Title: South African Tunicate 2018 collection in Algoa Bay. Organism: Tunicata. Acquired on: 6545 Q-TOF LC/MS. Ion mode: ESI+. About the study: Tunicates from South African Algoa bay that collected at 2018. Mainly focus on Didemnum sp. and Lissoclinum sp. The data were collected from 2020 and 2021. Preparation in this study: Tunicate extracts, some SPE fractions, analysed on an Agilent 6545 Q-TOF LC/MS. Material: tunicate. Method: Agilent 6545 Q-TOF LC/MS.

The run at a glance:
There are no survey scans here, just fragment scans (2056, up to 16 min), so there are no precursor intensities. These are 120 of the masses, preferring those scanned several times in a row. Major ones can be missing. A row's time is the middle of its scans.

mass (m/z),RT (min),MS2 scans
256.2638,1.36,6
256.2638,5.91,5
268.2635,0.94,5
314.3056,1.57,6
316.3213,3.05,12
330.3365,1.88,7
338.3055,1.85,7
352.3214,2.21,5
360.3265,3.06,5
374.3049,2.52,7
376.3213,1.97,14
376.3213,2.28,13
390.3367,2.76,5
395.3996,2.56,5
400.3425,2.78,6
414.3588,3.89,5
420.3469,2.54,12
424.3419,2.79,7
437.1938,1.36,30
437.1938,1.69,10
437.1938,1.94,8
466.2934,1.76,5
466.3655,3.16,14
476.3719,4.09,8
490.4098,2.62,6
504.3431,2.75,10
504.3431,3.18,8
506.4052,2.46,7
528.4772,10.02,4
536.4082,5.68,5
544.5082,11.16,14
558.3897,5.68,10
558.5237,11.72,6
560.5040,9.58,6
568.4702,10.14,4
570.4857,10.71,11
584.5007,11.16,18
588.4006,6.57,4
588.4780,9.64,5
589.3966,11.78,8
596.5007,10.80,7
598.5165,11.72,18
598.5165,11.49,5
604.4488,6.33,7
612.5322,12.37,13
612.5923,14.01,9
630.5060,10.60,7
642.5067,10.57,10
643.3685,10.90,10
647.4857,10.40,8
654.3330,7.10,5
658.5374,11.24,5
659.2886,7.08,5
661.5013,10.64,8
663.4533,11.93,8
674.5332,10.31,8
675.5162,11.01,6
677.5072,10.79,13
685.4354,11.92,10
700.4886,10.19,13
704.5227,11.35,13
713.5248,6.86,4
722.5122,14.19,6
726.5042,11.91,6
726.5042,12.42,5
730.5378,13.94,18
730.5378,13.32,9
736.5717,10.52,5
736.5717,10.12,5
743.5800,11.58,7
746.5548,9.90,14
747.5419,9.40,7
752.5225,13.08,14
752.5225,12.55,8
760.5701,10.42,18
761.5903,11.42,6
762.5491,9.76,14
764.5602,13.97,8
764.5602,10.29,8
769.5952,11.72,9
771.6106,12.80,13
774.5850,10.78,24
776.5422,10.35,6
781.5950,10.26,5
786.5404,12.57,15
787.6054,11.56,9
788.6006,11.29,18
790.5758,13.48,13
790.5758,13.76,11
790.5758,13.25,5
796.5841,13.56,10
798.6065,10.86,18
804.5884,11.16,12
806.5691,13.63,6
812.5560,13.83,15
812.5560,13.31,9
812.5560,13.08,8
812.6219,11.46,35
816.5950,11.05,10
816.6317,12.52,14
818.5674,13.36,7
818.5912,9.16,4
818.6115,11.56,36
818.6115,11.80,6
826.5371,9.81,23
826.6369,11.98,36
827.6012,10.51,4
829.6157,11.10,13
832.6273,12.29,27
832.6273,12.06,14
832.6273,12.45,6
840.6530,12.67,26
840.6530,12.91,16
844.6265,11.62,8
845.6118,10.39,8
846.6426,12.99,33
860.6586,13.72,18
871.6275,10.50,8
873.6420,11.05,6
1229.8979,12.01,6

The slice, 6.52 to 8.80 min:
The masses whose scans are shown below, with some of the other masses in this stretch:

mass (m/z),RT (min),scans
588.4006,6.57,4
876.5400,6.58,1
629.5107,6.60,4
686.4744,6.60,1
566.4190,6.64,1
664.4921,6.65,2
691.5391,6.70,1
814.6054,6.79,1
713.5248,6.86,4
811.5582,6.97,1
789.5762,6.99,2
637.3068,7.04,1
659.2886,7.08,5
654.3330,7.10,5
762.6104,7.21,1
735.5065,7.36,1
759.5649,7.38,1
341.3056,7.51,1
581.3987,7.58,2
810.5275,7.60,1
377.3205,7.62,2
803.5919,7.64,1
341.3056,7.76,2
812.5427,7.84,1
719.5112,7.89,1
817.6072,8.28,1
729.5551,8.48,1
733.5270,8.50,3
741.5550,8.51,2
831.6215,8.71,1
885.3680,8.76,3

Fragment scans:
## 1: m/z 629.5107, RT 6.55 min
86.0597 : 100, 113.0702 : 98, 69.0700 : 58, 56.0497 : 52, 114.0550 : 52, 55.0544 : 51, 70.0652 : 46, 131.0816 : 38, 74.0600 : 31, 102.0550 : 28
Tentative composition C35H69N2O7+. A better scan would help confirm this. Confidence 0.74.
Annotated peaks:
55.0544 = C4H7+
56.0497 = C3H6N+
69.0700 = C5H9+
70.0652 = C4H8N+
74.0600 = C3H8NO+
86.0597 = C4H8NO+
102.0550 = C4H8NO2+
113.0702 = C5H9N2O+
114.0550 = C5H8NO2+
131.0816 = C5H11N2O2+

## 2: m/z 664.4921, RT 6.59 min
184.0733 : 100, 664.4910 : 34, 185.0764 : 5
Lipid: PC 27:0 (C35H70NO8P, [M+H]+).

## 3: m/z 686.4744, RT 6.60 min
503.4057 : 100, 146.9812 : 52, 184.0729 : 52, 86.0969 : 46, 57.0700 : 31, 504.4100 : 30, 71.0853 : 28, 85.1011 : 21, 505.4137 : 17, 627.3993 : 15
Comes out with scan 2, and together they fit one molecule, C35H70NO8P, as [M+H]+ there and [M+Na]+ here. So this ion is probably C35H70NNaO8P+.
Annotated peaks:
57.0700 = C4H9+
71.0853 = C5H11+
85.1011 = C6H13+
86.0969 = C5H12N+
146.9812 = C2H5NaO4P+
627.3993 = C32H61NaO8P+ loss of C3H9N

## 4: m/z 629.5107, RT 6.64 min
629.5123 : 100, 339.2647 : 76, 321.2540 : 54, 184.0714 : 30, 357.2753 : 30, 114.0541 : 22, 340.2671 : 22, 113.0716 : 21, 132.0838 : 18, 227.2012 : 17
Fragments with one fitting formula: 114.0541 C5H8NO2+.

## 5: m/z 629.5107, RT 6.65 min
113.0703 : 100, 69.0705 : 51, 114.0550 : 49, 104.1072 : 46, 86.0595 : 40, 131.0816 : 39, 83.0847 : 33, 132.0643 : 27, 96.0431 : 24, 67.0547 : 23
Fragments with one fitting formula: 132.0643 C5H10NO3+, 114.0550 C5H8NO2+, 113.0703 C5H9N2O+, 104.1072 C5H14NO+, 86.0595 C4H8NO+, 83.0847 C6H11+, 69.0705 C5H9+, 67.0547 C5H7+. Often a marker: 104.1072 (choline); isomers are possible.

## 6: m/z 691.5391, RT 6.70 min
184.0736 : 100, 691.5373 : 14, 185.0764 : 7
Probably SM 32:1;O3, C37H75N2O7P, as [M+H]+. Confidence 0.72.

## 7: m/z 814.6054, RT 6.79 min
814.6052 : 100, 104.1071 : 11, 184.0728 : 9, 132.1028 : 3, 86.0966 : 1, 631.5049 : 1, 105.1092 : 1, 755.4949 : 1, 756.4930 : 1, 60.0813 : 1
Fragments with one fitting formula: 104.1071 C5H14NO+, 86.0966 C5H12N+, 60.0813 C3H10N+. Often a marker: 104.1071 (choline); isomers are possible.

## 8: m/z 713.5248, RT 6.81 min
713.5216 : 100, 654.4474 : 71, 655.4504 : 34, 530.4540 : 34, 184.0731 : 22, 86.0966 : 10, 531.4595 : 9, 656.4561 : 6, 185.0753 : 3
A weak lead: SM 32:1;O3, C37H75N2O7P, [M+Na]+. A better scan would help confirm this. Confidence 0.57.
Annotated peaks:
86.0966 = C5H12N+
654.4474 = C34H66NNaO7P+ loss of C3H9N
713.5216 = C37H75N2NaO7P+ (precursor)

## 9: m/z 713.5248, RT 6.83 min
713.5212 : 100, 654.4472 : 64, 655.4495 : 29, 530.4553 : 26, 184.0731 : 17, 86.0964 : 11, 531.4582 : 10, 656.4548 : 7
A weak lead: SM 32:1;O3, C37H75N2O7P, [M+Na]+. A better scan would help confirm this. Confidence 0.60.
Annotated peaks:
86.0964 = C5H12N+
654.4472 = C34H66NNaO7P+ loss of C3H9N
713.5212 = C37H75N2NaO7P+ (precursor)

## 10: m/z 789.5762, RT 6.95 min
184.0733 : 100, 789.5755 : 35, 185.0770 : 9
Tentative composition C42H82N2O9P+. Confidence 0.82.

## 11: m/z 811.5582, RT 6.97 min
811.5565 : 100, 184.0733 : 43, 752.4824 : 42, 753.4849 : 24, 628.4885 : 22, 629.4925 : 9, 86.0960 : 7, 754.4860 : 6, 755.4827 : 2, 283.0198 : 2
Tentative composition C42H81N2NaO9P+. Confidence 0.61.
Annotated peaks:
86.0960 = C5H12N+
752.4824 = C39H72NNaO9P+ loss of C3H9N
753.4849 = C39H73NNaO9P+•
811.5565 = C42H81N2NaO9P+ (precursor)

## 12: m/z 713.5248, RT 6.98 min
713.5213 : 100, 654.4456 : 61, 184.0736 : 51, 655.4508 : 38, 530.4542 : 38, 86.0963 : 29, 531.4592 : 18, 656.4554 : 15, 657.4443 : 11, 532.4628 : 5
A weak lead: SM 32:1;O3, C37H75N2O7P, [M+Na]+. A better scan would help confirm this. Confidence 0.63.
Annotated peaks:
86.0963 = C5H12N+
654.4456 = C34H66NNaO7P+ loss of C3H9N
713.5213 = C37H75N2NaO7P+ (precursor)

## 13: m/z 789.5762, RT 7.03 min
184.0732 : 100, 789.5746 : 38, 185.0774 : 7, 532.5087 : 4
Tentative composition C42H82N2O9P+. Confidence 0.82.
Annotated peaks:
532.5087 = C35H66NO2+
789.5746 = C42H82N2O9P+ (precursor)

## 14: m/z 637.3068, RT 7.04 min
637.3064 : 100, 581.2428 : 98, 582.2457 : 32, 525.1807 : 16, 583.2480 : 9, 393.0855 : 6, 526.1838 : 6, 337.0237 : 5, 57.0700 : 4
Ion C33H51O8P2+, likely [M+H]+ of C33H50O8P2; structure open. A better scan would help confirm this. Confidence 0.72.
Annotated peaks:
57.0700 = C4H9+
393.0855 = C15H23O8P2+
525.1807 = C25H35O8P2+
581.2428 = C29H43O8P2+ loss of C4H8
637.3064 = C33H51O8P2+ (precursor)
Ranked candidates for C33H50O8P2 [M+H]+:
CC(C)(C)c1ccc(OP2(=O)OCC3(CO2)COP(=O)(Oc2ccc(C(C)(C)C)cc2C(C)(C)C)OC3)c(C(C)(C)C)c1 (0.35)
other (0.65)

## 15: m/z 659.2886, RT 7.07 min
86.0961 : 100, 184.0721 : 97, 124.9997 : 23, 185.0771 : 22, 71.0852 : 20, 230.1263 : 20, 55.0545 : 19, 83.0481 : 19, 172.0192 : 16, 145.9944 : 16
Elutes with scan 14, and the two masses fit one molecule, C33H50O8P2, as [M+H]+ there and [M+Na]+ here. Going by this scan only: Fragments with one fitting formula: 86.0961 C5H12N+, 71.0852 C5H11+, 55.0545 C4H7+.

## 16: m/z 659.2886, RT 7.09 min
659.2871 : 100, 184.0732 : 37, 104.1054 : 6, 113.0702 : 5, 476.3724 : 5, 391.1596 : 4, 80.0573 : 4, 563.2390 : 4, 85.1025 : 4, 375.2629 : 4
Comes out with scan 14, and the two masses fit one molecule, C33H50O8P2, as [M+H]+ there and [M+Na]+ here. Without that clue: Fragments with one fitting formula: 113.0702 C5H9N2O+.

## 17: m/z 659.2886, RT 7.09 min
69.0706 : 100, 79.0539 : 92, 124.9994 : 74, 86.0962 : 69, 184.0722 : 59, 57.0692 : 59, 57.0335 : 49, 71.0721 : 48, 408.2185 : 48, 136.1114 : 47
Elutes with scan 14, and the two masses fit one molecule, C33H50O8P2, as [M+H]+ there and [M+Na]+ here. Without that clue: Fragments with one fitting formula: 136.1114 C9H14N+, 86.0962 C5H12N+, 79.0539 C6H7+, 57.0692 C4H9+, 57.0335 C3H5O+.

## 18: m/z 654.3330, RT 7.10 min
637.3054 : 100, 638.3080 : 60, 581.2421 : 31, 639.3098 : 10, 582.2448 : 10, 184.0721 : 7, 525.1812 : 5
Elutes with scan 14, and the two masses fit one molecule, C33H50O8P2, as [M+H]+ there and [M+NH4]+ here. So this ion is probably C33H54NO8P2+.
Annotated peaks:
525.1812 = C25H35O8P2+
581.2421 = C29H43O8P2+ loss of C4H11N
637.3054 = C33H51O8P2+ loss of NH3
638.3080 = C33H52O8P2+•
Ranked candidates for C33H50O8P2 [M+NH4]+:
CC(C)(C)c1ccc(OP2(=O)OCC3(CO2)COP(=O)(Oc2ccc(C(C)(C)C)cc2C(C)(C)C)OC3)c(C(C)(C)C)c1 (0.29)
other (0.71)

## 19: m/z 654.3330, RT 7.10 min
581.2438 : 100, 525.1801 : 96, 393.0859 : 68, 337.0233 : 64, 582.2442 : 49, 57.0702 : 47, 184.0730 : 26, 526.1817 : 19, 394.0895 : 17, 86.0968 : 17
Appears at about the same time as scan 14, and together they fit one molecule, C33H50O8P2, as [M+H]+ there and [M+NH4]+ here. So this ion is probably C33H54NO8P2+.
Annotated peaks:
57.0702 = C4H9+
393.0859 = C15H23O8P2+
525.1801 = C25H35O8P2+
581.2438 = C29H43O8P2+ loss of C4H11N

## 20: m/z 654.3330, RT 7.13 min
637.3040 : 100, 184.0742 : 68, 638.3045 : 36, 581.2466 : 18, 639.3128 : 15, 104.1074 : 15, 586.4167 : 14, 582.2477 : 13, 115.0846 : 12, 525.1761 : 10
Appears at about the same time as scan 14, and together they fit one molecule, C33H50O8P2, as [M+H]+ there and [M+NH4]+ here. The ion is then C33H54NO8P2+.
Annotated peaks:
525.1761 = C25H35O8P2+
582.2477 = C29H44O8P2+•
637.3040 = C33H51O8P2+ loss of NH3

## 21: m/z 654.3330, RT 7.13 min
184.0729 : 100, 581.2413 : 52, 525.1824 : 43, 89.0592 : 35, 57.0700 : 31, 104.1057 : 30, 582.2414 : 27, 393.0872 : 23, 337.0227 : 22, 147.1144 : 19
Comes out with scan 14, and together they fit one molecule, C33H50O8P2, as [M+H]+ there and [M+NH4]+ here. That would make the ion C33H54NO8P2+.
Annotated peaks:
57.0700 = C4H9+
337.0227 = C11H15O8P2+
581.2413 = C29H43O8P2+ loss of C4H11N

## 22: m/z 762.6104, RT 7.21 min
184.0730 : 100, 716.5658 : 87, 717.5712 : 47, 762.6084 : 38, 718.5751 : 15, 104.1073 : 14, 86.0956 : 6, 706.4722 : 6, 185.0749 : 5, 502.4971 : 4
Neutral losses: C2H6O to 716.5658. Fragments with one fitting formula: 104.1073 C5H14NO+, 86.0956 C5H12N+.

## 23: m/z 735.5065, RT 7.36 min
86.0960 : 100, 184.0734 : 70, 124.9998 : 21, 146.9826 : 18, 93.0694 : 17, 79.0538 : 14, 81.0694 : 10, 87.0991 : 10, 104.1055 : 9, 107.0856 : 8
A weak lead: SM 34:4;O3, C39H73N2O7P, [M+Na]+. Confidence 0.69.
Annotated peaks:
79.0538 = C6H7+
81.0694 = C6H9+
86.0960 = C5H12N+
93.0694 = C7H9+
107.0856 = C8H11+

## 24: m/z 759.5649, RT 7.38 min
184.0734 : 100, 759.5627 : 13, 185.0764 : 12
Tentative formulas, best first: C41H80N2O8P+ 0.41.

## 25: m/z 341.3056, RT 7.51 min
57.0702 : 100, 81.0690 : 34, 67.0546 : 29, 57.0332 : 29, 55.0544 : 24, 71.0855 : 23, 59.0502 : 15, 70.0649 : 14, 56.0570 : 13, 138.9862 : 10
Fragments with one fitting formula: 81.0690 C6H9+, 71.0855 C5H11+, 70.0649 C4H8N+, 67.0546 C5H7+, 57.0702 C4H9+, 57.0332 C3H5O+, 55.0544 C4H7+.

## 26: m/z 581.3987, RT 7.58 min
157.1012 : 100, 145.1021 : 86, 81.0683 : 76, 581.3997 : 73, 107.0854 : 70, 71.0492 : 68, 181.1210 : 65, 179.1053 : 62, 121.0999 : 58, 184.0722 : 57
Fragments with one fitting formula: 157.1012 C12H13+, 121.0999 C9H13+, 107.0854 C8H11+, 71.0492 C4H7O+.

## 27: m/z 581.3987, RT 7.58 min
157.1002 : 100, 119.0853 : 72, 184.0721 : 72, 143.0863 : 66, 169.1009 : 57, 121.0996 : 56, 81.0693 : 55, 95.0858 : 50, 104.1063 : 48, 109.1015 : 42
Fragments with one fitting formula: 169.1009 C13H13+, 157.1002 C12H13+, 119.0853 C9H11+, 109.1015 C8H13+, 104.1063 C5H14NO+, 95.0858 C7H11+, 81.0693 C6H9+. Often a marker: 104.1063 (choline); isomers are possible.

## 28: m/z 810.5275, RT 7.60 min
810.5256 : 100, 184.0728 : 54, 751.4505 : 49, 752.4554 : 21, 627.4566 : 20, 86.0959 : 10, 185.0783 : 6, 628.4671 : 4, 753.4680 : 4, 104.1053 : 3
Tentative composition C42H78NNaO10P+. This ion alone may not settle the call. Confidence 0.53.
Annotated peaks:
86.0959 = C5H12N+
751.4505 = C39H69NaO10P+ loss of C3H9N
810.5256 = C42H78NNaO10P+ (precursor)

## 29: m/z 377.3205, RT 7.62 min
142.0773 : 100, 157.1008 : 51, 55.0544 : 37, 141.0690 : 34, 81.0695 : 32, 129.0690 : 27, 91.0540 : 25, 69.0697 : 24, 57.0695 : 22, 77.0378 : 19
Tentative composition C28H41+. Confidence 0.75.
Annotated peaks:
55.0544 = C4H7+
57.0695 = C4H9+
69.0697 = C5H9+
77.0378 = C6H5+
81.0695 = C6H9+
91.0540 = C7H7+
129.0690 = C10H9+
141.0690 = C11H9+
142.0773 = C11H10+•
157.1008 = C12H13+

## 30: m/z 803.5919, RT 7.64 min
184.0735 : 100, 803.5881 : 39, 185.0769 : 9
Tentative composition C43H84N2O9P+.

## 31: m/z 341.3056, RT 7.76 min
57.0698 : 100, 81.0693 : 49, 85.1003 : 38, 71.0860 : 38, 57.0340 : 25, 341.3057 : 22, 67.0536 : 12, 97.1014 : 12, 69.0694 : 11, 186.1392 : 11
Probably MG 18:0, C21H42O4, as [M+H-H2O]+. Confidence 0.78.
Annotated peaks:
57.0340 = C3H5O+
57.0698 = C4H9+
67.0536 = C5H7+
69.0694 = C5H9+
71.0860 = C5H11+
81.0693 = C6H9+
85.1003 = C6H13+
97.1014 = C7H13+
341.3057 = C21H41O3+ (precursor)

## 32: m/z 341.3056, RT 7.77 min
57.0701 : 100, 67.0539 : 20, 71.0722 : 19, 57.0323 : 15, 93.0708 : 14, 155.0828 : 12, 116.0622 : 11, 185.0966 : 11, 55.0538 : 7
Composition C21H41O3+; not identified further. Confidence 0.97.
Annotated peaks:
55.0538 = C4H7+
57.0701 = C4H9+
67.0539 = C5H7+

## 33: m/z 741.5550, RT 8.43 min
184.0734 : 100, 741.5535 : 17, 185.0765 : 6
Tentative composition C40H80NNaO7P+. The selected precursor is its M+1 isotope peak. Confidence 0.84.

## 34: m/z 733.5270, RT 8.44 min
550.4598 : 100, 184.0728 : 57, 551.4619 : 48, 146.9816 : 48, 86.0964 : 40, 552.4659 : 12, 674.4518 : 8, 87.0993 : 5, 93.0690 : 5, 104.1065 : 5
A weak lead: SM 35:4;O2, C40H75N2O6P, [M+Na]+. Confidence 0.83.
Annotated peaks:
86.0964 = C5H12N+
93.0690 = C7H9+
104.1065 = C5H14NO+
146.9816 = C2H5NaO4P+
674.4518 = C37H66NNaO6P+ loss of C3H9N

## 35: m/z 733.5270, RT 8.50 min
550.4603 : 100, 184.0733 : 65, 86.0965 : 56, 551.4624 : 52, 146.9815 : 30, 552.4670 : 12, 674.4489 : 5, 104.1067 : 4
A weak lead: SM 35:4;O2, C40H75N2O6P, [M+Na]+. Confidence 0.83.
Annotated peaks:
86.0965 = C5H12N+
104.1067 = C5H14NO+
146.9815 = C2H5NaO4P+
674.4489 = C37H66NNaO6P+ loss of C3H9N

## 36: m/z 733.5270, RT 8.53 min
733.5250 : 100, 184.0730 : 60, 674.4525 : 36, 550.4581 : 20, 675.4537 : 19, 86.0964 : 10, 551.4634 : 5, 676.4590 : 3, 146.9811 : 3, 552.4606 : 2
Tentative composition C40H75N2NaO6P+. Confidence 0.78.
Annotated peaks:
86.0964 = C5H12N+
146.9811 = C2H5NaO4P+
674.4525 = C37H66NNaO6P+ loss of C3H9N
675.4537 = C37H67NNaO6P+•
733.5250 = C40H75N2NaO6P+ (precursor)

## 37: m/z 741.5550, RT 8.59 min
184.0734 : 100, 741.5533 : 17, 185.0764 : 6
Tentative formulas, best first: C41H78N2O7P+ 0.34.

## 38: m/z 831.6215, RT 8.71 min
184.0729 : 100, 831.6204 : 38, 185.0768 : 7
Tentative composition C45H88N2O9P+. Confidence 0.79.

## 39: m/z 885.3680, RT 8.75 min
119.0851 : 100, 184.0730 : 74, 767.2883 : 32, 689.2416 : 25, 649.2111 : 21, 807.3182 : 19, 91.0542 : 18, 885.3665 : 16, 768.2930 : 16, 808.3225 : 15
Neutral losses: C6H6 to 807.3182. Fragments with one fitting formula: 119.0851 C9H11+, 91.0542 C7H7+. Often a marker: 91.0542 (benzyl or tropylium); isomers are possible.

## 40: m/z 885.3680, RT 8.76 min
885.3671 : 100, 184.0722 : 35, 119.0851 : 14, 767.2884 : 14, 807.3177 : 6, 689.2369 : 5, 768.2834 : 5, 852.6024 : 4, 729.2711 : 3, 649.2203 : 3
Neutral losses: C6H6 to 807.3177. Fragments with one fitting formula: 119.0851 C9H11+.

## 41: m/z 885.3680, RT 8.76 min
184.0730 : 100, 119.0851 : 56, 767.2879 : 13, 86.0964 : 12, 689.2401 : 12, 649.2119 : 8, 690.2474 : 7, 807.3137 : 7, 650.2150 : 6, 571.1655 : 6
Fragments with one fitting formula: 119.0851 C9H11+, 86.0964 C5H12N+.

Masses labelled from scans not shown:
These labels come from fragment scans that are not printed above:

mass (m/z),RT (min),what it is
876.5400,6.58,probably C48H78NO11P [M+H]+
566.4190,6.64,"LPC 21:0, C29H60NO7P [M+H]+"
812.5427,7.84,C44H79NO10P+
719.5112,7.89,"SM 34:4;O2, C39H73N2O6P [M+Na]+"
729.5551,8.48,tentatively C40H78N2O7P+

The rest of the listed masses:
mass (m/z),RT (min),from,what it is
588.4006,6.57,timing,probably [M+Na]+ of the molecule that gives 566.4190 (LPC 21:0)
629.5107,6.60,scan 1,tentatively C35H69N2O7+
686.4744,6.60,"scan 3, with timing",probably [M+Na]+ of the molecule that gives 664.4921 (PC 27:0)
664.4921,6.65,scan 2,"PC 27:0, C35H70NO8P [M+H]+"
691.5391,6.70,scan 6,"likely SM 32:1;O3, C37H75N2O7P [M+H]+"
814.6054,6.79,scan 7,unlabelled
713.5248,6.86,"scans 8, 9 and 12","tentatively SM 32:1;O3, C37H75N2O7P [M+Na]+"
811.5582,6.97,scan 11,tentatively C42H81N2NaO9P+
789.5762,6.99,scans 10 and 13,tentatively C42H82N2O9P+
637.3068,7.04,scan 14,probably C33H50O8P2 [M+H]+
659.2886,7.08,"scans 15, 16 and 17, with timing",probably [M+Na]+ of the molecule that gives 637.3068 (C33H50O8P2)
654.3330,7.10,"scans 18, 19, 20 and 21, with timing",probably [M+NH4]+ of the molecule that gives 637.3068 (C33H50O8P2)
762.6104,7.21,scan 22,unlabelled
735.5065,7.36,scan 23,"tentatively SM 34:4;O3, C39H73N2O7P [M+Na]+"
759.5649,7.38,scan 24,unlabelled
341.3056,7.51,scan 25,unlabelled
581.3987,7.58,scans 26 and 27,unlabelled
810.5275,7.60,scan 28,tentatively C42H78NNaO10P+
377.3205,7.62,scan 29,tentatively C28H41+
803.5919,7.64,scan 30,tentatively C43H84N2O9P+
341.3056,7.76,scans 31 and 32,"likely MG 18:0, C21H42O4 [M+H-H2O]+"
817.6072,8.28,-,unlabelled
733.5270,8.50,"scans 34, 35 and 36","tentatively SM 35:4;O2, C40H75N2O6P [M+Na]+"
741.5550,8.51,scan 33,perhaps an isotope peak of C40H80NNaO7P+
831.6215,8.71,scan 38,tentatively C45H88N2O9P+
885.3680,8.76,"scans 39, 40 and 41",unlabelled

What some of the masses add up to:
- At 6.64 min, 2 masses probably come from one molecule, LPC 21:0 (C29H60NO7P): 566.4190 [M+H]+ and 588.4006 [M+Na]+.
- At 6.65 min, 2 masses probably come from one molecule, PC 27:0 (C35H70NO8P): 664.4921 [M+H]+ and 686.4744 [M+Na]+.
- At 7.04 min, 3 masses probably come from one molecule, C33H50O8P2: 637.3068 [M+H]+, 659.2886 [M+Na]+ and 654.3330 [M+NH4]+.